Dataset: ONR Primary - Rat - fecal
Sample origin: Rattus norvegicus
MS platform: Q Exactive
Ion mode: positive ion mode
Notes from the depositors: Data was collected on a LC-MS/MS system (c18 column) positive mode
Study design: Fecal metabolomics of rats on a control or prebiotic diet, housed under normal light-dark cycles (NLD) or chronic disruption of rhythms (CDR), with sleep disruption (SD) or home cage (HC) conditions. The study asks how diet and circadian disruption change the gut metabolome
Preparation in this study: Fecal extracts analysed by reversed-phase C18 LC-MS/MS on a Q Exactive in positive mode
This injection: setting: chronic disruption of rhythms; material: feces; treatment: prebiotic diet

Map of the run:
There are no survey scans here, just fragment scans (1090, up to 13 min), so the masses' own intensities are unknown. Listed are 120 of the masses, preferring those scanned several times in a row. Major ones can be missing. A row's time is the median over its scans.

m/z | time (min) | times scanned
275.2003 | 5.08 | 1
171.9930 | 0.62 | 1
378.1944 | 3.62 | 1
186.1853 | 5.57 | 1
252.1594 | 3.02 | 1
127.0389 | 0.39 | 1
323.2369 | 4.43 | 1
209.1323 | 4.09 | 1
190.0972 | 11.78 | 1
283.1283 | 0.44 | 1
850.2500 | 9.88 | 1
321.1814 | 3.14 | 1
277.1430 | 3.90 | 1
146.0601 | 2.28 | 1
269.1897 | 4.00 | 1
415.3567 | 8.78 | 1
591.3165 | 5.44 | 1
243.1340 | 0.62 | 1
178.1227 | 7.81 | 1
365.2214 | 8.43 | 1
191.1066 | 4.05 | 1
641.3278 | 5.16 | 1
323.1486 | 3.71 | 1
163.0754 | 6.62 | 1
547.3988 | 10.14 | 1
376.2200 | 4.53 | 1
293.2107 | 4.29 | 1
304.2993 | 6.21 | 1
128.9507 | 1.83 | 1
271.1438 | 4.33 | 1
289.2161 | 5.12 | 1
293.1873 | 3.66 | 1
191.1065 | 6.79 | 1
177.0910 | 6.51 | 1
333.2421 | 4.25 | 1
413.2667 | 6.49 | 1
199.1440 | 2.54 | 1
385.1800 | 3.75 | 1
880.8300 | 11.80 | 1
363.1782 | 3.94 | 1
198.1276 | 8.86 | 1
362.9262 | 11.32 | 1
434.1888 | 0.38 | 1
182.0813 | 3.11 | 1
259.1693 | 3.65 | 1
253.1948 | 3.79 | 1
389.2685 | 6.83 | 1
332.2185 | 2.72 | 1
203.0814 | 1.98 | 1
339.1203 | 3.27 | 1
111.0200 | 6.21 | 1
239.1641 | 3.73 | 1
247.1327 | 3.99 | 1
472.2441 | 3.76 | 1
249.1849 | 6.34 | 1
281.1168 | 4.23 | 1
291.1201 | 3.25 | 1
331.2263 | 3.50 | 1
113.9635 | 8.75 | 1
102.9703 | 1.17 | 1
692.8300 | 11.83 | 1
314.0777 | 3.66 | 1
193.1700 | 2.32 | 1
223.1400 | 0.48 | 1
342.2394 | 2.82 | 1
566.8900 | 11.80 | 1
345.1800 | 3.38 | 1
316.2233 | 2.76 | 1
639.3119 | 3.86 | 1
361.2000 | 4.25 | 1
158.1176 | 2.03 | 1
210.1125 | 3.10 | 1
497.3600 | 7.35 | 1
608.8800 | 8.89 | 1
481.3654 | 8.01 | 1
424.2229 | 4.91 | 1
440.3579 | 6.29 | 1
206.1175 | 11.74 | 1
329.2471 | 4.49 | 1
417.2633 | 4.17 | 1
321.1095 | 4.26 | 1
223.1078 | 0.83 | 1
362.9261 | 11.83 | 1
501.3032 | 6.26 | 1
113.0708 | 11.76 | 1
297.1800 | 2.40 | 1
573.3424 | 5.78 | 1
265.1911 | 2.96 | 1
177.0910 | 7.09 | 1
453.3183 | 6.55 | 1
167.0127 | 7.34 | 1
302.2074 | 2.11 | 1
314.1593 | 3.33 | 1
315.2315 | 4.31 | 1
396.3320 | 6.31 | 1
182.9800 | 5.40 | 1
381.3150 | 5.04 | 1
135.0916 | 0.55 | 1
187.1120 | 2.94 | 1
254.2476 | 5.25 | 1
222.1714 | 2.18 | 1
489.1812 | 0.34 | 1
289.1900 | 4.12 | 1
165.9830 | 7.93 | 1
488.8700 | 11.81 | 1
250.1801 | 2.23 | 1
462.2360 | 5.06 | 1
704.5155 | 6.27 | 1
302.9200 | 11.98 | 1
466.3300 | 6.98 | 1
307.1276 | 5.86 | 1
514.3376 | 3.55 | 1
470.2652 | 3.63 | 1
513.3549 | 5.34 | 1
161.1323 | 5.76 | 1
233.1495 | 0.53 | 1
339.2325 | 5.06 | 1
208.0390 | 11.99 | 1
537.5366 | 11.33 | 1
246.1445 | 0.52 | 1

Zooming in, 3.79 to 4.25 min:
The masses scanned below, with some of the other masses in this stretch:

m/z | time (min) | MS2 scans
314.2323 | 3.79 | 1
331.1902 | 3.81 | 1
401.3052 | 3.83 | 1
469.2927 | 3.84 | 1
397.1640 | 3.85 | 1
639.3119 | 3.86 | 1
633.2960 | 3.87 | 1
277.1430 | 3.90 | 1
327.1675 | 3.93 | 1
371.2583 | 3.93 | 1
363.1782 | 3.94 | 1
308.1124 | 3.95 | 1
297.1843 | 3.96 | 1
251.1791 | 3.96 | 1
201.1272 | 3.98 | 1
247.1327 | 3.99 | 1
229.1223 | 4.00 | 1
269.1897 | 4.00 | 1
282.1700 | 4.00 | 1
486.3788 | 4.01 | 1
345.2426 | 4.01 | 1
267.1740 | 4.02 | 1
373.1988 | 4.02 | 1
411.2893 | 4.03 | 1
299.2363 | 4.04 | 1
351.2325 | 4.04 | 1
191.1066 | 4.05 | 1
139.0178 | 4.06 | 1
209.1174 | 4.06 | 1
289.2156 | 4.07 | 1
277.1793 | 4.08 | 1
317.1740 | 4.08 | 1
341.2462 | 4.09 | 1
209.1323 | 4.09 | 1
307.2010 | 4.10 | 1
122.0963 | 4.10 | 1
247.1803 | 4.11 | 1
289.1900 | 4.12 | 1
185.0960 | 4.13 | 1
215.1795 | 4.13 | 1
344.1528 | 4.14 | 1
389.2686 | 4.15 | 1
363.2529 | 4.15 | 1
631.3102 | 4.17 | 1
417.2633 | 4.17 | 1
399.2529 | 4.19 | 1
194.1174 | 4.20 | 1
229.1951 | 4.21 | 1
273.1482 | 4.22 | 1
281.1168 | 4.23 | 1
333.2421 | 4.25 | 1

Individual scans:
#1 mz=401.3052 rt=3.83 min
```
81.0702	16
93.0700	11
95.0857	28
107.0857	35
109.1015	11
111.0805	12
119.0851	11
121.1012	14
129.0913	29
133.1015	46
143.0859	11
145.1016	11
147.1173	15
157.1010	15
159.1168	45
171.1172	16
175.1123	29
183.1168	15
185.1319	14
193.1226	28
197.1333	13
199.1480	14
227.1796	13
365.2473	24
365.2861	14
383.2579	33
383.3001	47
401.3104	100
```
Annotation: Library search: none. No confident formula. Fragments with one fitting formula: 171.1172 C13H15+, 159.1168 C12H15+, 157.1010 C12H13+, 147.1173 C11H15+, 145.1016 C11H13+, 143.0859 C11H11+, 133.1015 C10H13+, 129.0913 C7H13O2+, 121.1012 C9H13+, 119.0851 C9H11+, 111.0805 C7H11O+, 109.1015 C8H13+, 107.0857 C8H11+, 95.0857 C7H11+, 93.0700 C7H9+, 81.0702 C6H9+.

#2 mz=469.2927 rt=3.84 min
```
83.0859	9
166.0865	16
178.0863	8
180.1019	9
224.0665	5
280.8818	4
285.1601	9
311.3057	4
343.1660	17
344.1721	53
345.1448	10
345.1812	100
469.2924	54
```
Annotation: Composition C27H42NaO5+; not identified further. This ion alone may not settle the call. Some main peaks are unassigned, so the spectrum may be mixed.

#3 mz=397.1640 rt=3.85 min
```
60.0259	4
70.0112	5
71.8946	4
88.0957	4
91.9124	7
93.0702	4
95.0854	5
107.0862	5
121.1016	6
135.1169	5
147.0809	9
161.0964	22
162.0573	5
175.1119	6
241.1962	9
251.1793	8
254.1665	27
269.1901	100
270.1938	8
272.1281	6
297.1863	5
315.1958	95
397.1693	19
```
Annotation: Tentative composition C23H25O6+. This scan alone may not settle the call.

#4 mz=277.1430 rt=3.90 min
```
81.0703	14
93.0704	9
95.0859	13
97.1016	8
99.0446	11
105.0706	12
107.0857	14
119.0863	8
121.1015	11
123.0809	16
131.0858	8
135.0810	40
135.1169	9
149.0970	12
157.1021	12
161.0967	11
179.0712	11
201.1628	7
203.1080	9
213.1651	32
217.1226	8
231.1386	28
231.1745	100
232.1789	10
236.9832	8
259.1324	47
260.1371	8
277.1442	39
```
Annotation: Composition C16H21O4+; not identified further. (p = 0.99).
Peak formulas, by exact mass: 277.1442 = C16H21O4+ (precursor); 259.1324 = C16H19O3+ loss of H2O; 231.1386 = C15H19O2+ loss of CH2O2; 217.1226 = C14H17O2+ loss of C2H4O2; 179.0712 = C10H11O3+ loss of C6H10O; 161.0967 = C11H13O+; 157.1021 = C12H13+; 149.0970 = C10H13O+; 135.1169 = C10H15+; 135.0810 = C9H11O+; 131.0858 = C10H11+; 123.0809 = C8H11O+; 121.1015 = C9H13+; 119.0863 = C9H11+; 107.0857 = C8H11+; 105.0706 = C8H9+; 99.0446 = C5H7O2+; 97.1016 = C7H13+; 95.0859 = C7H11+; 93.0704 = C7H9+; 81.0703 = C6H9+
Ranked candidates: 0.10 CC(=CCC1=C(C)C(=O)C(C)=C(C)C1=O)CCC(=O)O as [M+H]+; 0.05 Cc1c(C)c(O)c(C=CC2(C)CCC(=O)O2)c(C)c1O as [M+H]+; 0.04 Tocopheronic acid, CC1=C(C)C(=O)C(CCC(C)(O)CCC(=O)O)=C(C)C1=O as [M+H-H2O]+; 0.81 other

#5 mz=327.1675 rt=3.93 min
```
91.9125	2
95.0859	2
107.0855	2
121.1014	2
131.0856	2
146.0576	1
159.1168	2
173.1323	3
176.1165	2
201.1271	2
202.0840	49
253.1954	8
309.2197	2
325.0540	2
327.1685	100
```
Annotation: Tentative composition C17H24N2NaO3+. (p = 0.68).
Peak formulas, by exact mass: 327.1685 = C17H24N2NaO3+ (precursor); 202.0840 = C10H13NNaO2+; 173.1323 = C13H17+; 131.0856 = C10H11+; 107.0855 = C8H11+

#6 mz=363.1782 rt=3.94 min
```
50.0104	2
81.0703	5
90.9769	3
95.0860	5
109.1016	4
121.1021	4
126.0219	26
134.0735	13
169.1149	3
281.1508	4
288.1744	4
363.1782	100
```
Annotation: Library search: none. No confident formula. Fragments with one fitting formula: 109.1016 C8H13+, 95.0860 C7H11+, 81.0703 C6H9+.

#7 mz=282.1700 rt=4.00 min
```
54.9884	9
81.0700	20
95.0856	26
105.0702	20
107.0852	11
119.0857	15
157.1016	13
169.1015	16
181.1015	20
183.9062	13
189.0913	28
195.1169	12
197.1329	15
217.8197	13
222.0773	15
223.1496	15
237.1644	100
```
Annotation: Tentative composition C15H24NO4+.

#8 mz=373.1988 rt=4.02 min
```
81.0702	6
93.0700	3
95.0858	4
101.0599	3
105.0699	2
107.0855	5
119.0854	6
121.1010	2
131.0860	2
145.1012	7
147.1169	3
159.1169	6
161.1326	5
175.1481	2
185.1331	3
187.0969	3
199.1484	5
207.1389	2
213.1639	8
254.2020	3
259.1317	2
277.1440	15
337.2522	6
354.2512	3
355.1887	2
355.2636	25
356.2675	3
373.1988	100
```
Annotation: Likely formula C20H30O5 ([M+Na]+, ion C20H30NaO5+). (p = 0.76).
Peak formulas, by exact mass: 373.1988 = C20H30NaO5+ (precursor); 355.1887 = C20H28NaO4+ loss of H2O; 277.1440 = C16H21O4+ loss of C4H9NaO; 259.1317 = C14H20NaO3+; 213.1639 = C16H21+; 207.1389 = C13H19O2+; 199.1484 = C15H19+; 187.0969 = C9H15O4+; 185.1331 = C14H17+; 175.1481 = C13H19+; 161.1326 = C12H17+; 159.1169 = C12H15+; 147.1169 = C11H15+; 145.1012 = C11H13+; 131.0860 = C10H11+; 121.1010 = C9H13+; 119.0854 = C9H11+; 107.0855 = C8H11+; 105.0699 = C8H9+; 101.0599 = C5H9O2+; 95.0858 = C7H11+; 93.0700 = C7H9+; 81.0702 = C6H9+

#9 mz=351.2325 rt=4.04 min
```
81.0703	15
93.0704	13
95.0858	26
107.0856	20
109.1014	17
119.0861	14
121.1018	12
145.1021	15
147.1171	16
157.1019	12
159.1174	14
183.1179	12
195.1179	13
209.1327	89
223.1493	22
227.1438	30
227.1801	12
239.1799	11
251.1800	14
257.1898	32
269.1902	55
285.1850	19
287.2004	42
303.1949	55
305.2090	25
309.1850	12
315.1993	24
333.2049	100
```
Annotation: Probably not a sample metabolite as such: calcium adduct ion, CaC18H35N2O2+. (p = 0.53)

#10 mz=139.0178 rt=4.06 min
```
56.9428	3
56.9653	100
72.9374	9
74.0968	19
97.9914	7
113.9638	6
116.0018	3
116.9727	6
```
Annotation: Likely inorganic or metal-containing ion. (p = 0.80)

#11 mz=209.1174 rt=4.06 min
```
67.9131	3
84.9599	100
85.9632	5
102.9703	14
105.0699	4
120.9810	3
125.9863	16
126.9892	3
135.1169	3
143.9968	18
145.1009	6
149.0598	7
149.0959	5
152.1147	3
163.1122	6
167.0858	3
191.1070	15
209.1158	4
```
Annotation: Composition C12H17O3+; not identified further. This scan alone may not settle the call. Some main peaks are unassigned, so the spectrum may be mixed.

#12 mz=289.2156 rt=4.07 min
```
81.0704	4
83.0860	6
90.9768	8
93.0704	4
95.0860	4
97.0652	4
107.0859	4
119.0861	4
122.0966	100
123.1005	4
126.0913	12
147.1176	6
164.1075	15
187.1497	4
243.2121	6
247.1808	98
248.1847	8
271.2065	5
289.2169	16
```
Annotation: Composition C19H29O2+; not identified further. This scan alone may not settle the call. Some main peaks are unassigned, so the spectrum may be mixed.

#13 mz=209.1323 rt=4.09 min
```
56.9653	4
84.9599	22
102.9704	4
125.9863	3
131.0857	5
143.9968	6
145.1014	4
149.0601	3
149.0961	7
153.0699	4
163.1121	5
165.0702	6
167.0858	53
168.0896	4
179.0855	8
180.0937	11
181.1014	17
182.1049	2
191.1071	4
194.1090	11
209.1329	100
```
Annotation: Tentative composition C16H17+. (p = 0.70).
Peak formulas, by exact mass: 209.1329 = C16H17+ (precursor); 194.1090 = C15H14+•; 181.1014 = C14H13+ loss of C2H4; 180.0937 = C14H12+•; 179.0855 = C14H11+ loss of C2H6; 167.0858 = C13H11+ loss of C3H6; 165.0702 = C13H9+ loss of C3H8; 153.0699 = C12H9+ loss of C4H8; 145.1014 = C11H13+ loss of C5H4; 131.0857 = C10H11+ loss of C6H6

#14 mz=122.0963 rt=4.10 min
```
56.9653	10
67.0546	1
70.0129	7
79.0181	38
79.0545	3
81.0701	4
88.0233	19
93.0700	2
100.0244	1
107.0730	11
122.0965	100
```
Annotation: Likely formula C8H11N ([M+H]+, ion C8H12N+).

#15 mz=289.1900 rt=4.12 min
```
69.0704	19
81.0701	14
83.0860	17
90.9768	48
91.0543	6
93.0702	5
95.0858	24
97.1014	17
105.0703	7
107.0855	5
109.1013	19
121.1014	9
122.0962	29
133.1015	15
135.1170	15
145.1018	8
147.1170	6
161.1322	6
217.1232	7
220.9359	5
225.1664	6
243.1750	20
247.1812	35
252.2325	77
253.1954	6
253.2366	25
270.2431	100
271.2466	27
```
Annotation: Composition C17H25N2O2+; not identified further. This scan alone may not settle the call.

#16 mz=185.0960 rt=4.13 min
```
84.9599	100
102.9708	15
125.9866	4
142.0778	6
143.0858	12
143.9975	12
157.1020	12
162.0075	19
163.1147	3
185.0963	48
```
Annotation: Tentative composition C13H13O+. Possibly formed in the source. Some main peaks are unassigned, so the spectrum may be mixed.

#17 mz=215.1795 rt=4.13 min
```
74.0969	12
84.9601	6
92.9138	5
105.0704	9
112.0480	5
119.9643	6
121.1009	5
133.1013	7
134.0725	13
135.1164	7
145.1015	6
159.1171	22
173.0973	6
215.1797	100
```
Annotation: Tentative composition C16H23+. (p = 0.71).
Peak formulas, by exact mass: 215.1797 = C16H23+ (precursor); 159.1171 = C12H15+ loss of C4H8; 145.1015 = C11H13+ loss of C5H10; 135.1164 = C10H15+ loss of C6H8; 133.1013 = C10H13+ loss of C6H10; 121.1009 = C9H13+ loss of C7H10; 105.0704 = C8H9+

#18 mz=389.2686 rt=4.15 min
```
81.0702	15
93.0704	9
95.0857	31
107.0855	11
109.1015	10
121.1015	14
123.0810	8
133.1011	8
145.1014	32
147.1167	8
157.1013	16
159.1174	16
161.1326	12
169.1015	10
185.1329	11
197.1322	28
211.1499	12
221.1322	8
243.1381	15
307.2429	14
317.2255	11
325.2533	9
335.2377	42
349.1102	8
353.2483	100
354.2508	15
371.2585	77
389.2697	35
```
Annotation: Likely formula C24H40O6 ([M+H-2H2O]+, ion C24H37O4+). (p = 0.81). Class: Steroids and steroid derivatives.
Peak formulas, by exact mass: 389.2697 = C24H37O4+ (precursor); 371.2585 = C24H35O3+ loss of H2O; 353.2483 = C24H33O2+ loss of 2 H2O; 335.2377 = C24H31O+ loss of 3 H2O; 325.2533 = C23H33O+ loss of CH2O2 + H2O; 317.2255 = C24H29+; 307.2429 = C23H31+; 243.1381 = C16H19O2+; 197.1322 = C15H17+; 185.1329 = C14H17+; 169.1015 = C13H13+; 161.1326 = C12H17+; 159.1174 = C12H15+; 157.1013 = C12H13+; 147.1167 = C11H15+; 145.1014 = C11H13+; 133.1011 = C10H13+; 123.0810 = C8H11O+; 121.1015 = C9H13+; 109.1015 = C8H13+; 107.0855 = C8H11+; 95.0857 = C7H11+; 93.0704 = C7H9+; 81.0702 = C6H9+
Ranked candidates: 0.11 3beta,7alpha,12alpha-Trihydroxychol-5-en-24-oic Acid, CC(CCC(=O)O)C1CCC2C3C(O)C=C4CC(O)CCC4(C)C3CC(O)C12C as [M+H-H2O]+; 0.05 CC(CCC(=O)O)C1CCC2C3C(O)C(O)C4CC(O)CCC4(C)C3CC(O)C12C as [M+H-2H2O]+; 0.04 CC(CCC(=O)O)C1CCC2C3C(=O)C(O)C4CC(O)CCC4(C)C3CCC12C as [M+H-H2O]+; 0.80 other

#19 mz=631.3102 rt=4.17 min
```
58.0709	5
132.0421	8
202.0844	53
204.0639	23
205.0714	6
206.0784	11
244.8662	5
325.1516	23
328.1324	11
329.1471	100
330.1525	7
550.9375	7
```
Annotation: Tentative composition C33H44N4NaO7+. (p = 0.51).
Peak formulas, by exact mass: 206.0784 = C9H13NNaO3+; 204.0639 = C9H11NNaO3+; 202.0844 = C10H13NNaO2+; 132.0421 = C6H7NNaO+
Ranked candidates for C33H44N4O7 [M+Na]+: 0.25 CCC1=C(C)C(Cc2[nH]c(Cc3[nH]c(CC4NC(=O)C(C)=C4CCO)c(C)c3CCC(=O)O)c(CCC(=O)O)c2C)NC1=O; 0.75 other

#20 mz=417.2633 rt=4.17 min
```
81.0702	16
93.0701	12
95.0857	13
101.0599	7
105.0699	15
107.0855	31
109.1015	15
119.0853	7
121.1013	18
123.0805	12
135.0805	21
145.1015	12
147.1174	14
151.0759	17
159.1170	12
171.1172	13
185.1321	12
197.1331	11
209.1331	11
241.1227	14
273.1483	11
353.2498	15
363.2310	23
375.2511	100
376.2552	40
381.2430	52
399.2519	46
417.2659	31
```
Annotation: Composition C25H37O5+; not identified further. (p = 1.00).
Peak formulas, by exact mass: 417.2659 = C25H37O5+ (precursor); 399.2519 = C25H35O4+ loss of H2O; 381.2430 = C25H33O3+ loss of 2 H2O; 363.2310 = C25H31O2+ loss of 3 H2O; 273.1483 = C17H21O3+; 241.1227 = C16H17O2+; 209.1331 = C16H17+; 197.1331 = C15H17+; 185.1321 = C14H17+; 171.1172 = C13H15+; 159.1170 = C12H15+; 151.0759 = C9H11O2+; 147.1174 = C11H15+; 145.1015 = C11H13+; 135.0805 = C9H11O+; 123.0805 = C8H11O+; 121.1013 = C9H13+; 119.0853 = C9H11+; 109.1015 = C8H13+; 107.0855 = C8H11+; 105.0699 = C8H9+; 101.0599 = C5H9O2+; 95.0857 = C7H11+; 93.0701 = C7H9+; 81.0702 = C6H9+

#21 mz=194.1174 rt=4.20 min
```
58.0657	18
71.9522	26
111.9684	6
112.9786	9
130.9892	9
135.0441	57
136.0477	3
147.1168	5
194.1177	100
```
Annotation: Likely formula C11H16NO2 ([M]+, ion C11H16NO2+). (p = 0.81).
Peak formulas, by exact mass: 194.1177 = C11H16NO2+ (precursor); 135.0441 = C8H7O2+ loss of C3H9N; 58.0657 = C3H8N+
Ranked candidates for C11H16NO2 [M]+: 0.48 (4-carboxyphenyl)methyl-trimethylazanium, C[N+](C)(C)Cc1ccc(C(=O)O)cc1; 0.03 (3-carboxyphenyl)methyl-trimethylazanium, C[N+](C)(C)Cc1cccc(C(=O)O)c1; 0.49 other

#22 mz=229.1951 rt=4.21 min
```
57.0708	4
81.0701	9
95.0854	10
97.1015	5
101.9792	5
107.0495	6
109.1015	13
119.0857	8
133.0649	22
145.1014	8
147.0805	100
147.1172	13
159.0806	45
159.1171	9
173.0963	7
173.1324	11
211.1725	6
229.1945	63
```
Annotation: Tentative composition C17H25+.

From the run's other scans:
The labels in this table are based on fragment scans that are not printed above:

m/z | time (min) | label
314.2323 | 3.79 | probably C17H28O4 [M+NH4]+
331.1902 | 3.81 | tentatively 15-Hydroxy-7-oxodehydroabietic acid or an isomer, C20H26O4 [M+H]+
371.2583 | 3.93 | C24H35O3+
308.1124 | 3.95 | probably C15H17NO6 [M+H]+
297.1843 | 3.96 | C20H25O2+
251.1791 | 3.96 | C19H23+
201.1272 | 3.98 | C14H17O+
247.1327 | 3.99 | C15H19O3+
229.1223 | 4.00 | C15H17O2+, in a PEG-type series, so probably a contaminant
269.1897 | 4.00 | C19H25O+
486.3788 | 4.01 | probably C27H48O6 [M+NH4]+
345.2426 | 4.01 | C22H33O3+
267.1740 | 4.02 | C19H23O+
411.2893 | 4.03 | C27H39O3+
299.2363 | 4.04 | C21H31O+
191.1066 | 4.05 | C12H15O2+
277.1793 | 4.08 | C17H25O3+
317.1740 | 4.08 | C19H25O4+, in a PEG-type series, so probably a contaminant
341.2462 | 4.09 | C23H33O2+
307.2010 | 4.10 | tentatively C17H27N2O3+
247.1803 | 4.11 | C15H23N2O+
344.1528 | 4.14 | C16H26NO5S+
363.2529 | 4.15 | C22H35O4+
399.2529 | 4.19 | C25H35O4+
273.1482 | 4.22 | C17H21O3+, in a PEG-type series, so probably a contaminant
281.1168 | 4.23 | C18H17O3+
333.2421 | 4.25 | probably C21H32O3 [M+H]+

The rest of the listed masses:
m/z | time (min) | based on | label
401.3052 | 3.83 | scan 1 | unknown
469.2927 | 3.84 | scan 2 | probably C27H42NaO5+ (the spectrum may be mixed)
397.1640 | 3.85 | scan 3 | tentatively C23H25O6+
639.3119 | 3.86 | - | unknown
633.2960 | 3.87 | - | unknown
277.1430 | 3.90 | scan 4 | C16H21O4+
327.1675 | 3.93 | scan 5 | tentatively C17H24N2NaO3+
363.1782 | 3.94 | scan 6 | unknown
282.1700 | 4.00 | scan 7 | tentatively C15H24NO4+
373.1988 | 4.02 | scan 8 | probably C20H30O5 [M+Na]+
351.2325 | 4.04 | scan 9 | probably a calcium adduct ion
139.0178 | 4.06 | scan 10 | probably an inorganic or metal-containing ion
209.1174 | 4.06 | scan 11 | probably C12H17O3+ (the spectrum may be mixed)
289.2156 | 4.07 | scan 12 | probably C19H29O2+ (the spectrum may be mixed)
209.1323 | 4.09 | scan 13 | tentatively C16H17+
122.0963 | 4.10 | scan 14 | probably C8H11N [M+H]+
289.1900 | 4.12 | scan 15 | probably C17H25N2O2+
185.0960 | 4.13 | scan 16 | tentatively C13H13O+ (the spectrum may be mixed), in a PEG-type series, so probably a contaminant
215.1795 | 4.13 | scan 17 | tentatively C16H23+
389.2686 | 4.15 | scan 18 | probably C24H40O6 [M+H-2H2O]+
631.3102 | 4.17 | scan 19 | tentatively C33H44N4NaO7+
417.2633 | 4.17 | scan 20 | C25H37O5+
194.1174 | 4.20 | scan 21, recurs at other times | probably C11H16NO2 [M]+ (perhaps background, or a peak's tail)
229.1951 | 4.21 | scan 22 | tentatively C17H25+